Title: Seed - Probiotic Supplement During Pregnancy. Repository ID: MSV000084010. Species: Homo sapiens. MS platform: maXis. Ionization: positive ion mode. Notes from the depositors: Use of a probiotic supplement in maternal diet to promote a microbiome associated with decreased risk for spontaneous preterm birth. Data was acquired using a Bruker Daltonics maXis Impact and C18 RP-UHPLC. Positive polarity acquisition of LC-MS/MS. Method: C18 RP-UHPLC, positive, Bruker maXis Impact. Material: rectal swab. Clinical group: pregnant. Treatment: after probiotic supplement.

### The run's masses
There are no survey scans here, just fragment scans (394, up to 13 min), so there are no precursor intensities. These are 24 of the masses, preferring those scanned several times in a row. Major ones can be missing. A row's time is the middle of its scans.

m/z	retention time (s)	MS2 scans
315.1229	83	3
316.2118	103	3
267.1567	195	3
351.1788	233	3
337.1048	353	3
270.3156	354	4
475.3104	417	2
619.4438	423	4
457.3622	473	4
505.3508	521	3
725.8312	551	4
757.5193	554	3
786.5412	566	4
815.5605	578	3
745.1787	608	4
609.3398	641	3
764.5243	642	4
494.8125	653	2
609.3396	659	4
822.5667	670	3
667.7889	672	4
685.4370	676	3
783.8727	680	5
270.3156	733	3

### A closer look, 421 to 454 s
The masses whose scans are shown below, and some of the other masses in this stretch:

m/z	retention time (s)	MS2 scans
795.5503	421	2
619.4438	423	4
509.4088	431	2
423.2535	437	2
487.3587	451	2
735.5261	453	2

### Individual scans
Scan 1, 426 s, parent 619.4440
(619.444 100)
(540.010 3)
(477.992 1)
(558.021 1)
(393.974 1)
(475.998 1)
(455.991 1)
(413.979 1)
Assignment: Ion formula C31H64NaO10+; adduct and structure open. This ion alone may not settle the call.

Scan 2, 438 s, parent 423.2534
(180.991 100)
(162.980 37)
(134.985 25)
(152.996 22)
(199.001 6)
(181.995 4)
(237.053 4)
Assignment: [M+H]+ of C20H39O7P; best candidate, uncertain: dibutyl 2-dibutoxyphosphorylbutanedioate, CCCCOC(=O)CC(C(=O)OCCCC)P(=O)(OCCCC)OCCCC. Confidence 0.64. Likely class: Organic phosphonic acids and derivatives.
Structure candidates for C20H39O7P [M+H]+, most likely first:
dibutyl 2-dibutoxyphosphorylbutanedioate, CCCCOC(=O)CC(C(=O)OCCCC)P(=O)(OCCCC)OCCCC 0.64
something else 0.36
Peaks:
134.985: C3H4O4P+
152.996: C3H6O5P+
162.980: C4H4O5P+
180.991: C4H6O6P+

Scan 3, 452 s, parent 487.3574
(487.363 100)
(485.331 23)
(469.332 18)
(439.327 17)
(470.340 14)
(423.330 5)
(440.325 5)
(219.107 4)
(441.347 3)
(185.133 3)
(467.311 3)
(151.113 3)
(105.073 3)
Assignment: Ion formula probably C25H52NaO7+. This ion alone may not settle the call.

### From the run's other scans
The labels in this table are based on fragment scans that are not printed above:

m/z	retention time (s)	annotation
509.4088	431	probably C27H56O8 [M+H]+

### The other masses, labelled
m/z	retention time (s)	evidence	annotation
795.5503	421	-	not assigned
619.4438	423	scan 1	probably C31H64NaO10+
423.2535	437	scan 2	tentatively dibutyl 2-dibutoxyphosphorylbutanedioate, C20H39O7P [M+H]+, usually a lab contaminant
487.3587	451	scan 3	tentatively C25H52NaO7+
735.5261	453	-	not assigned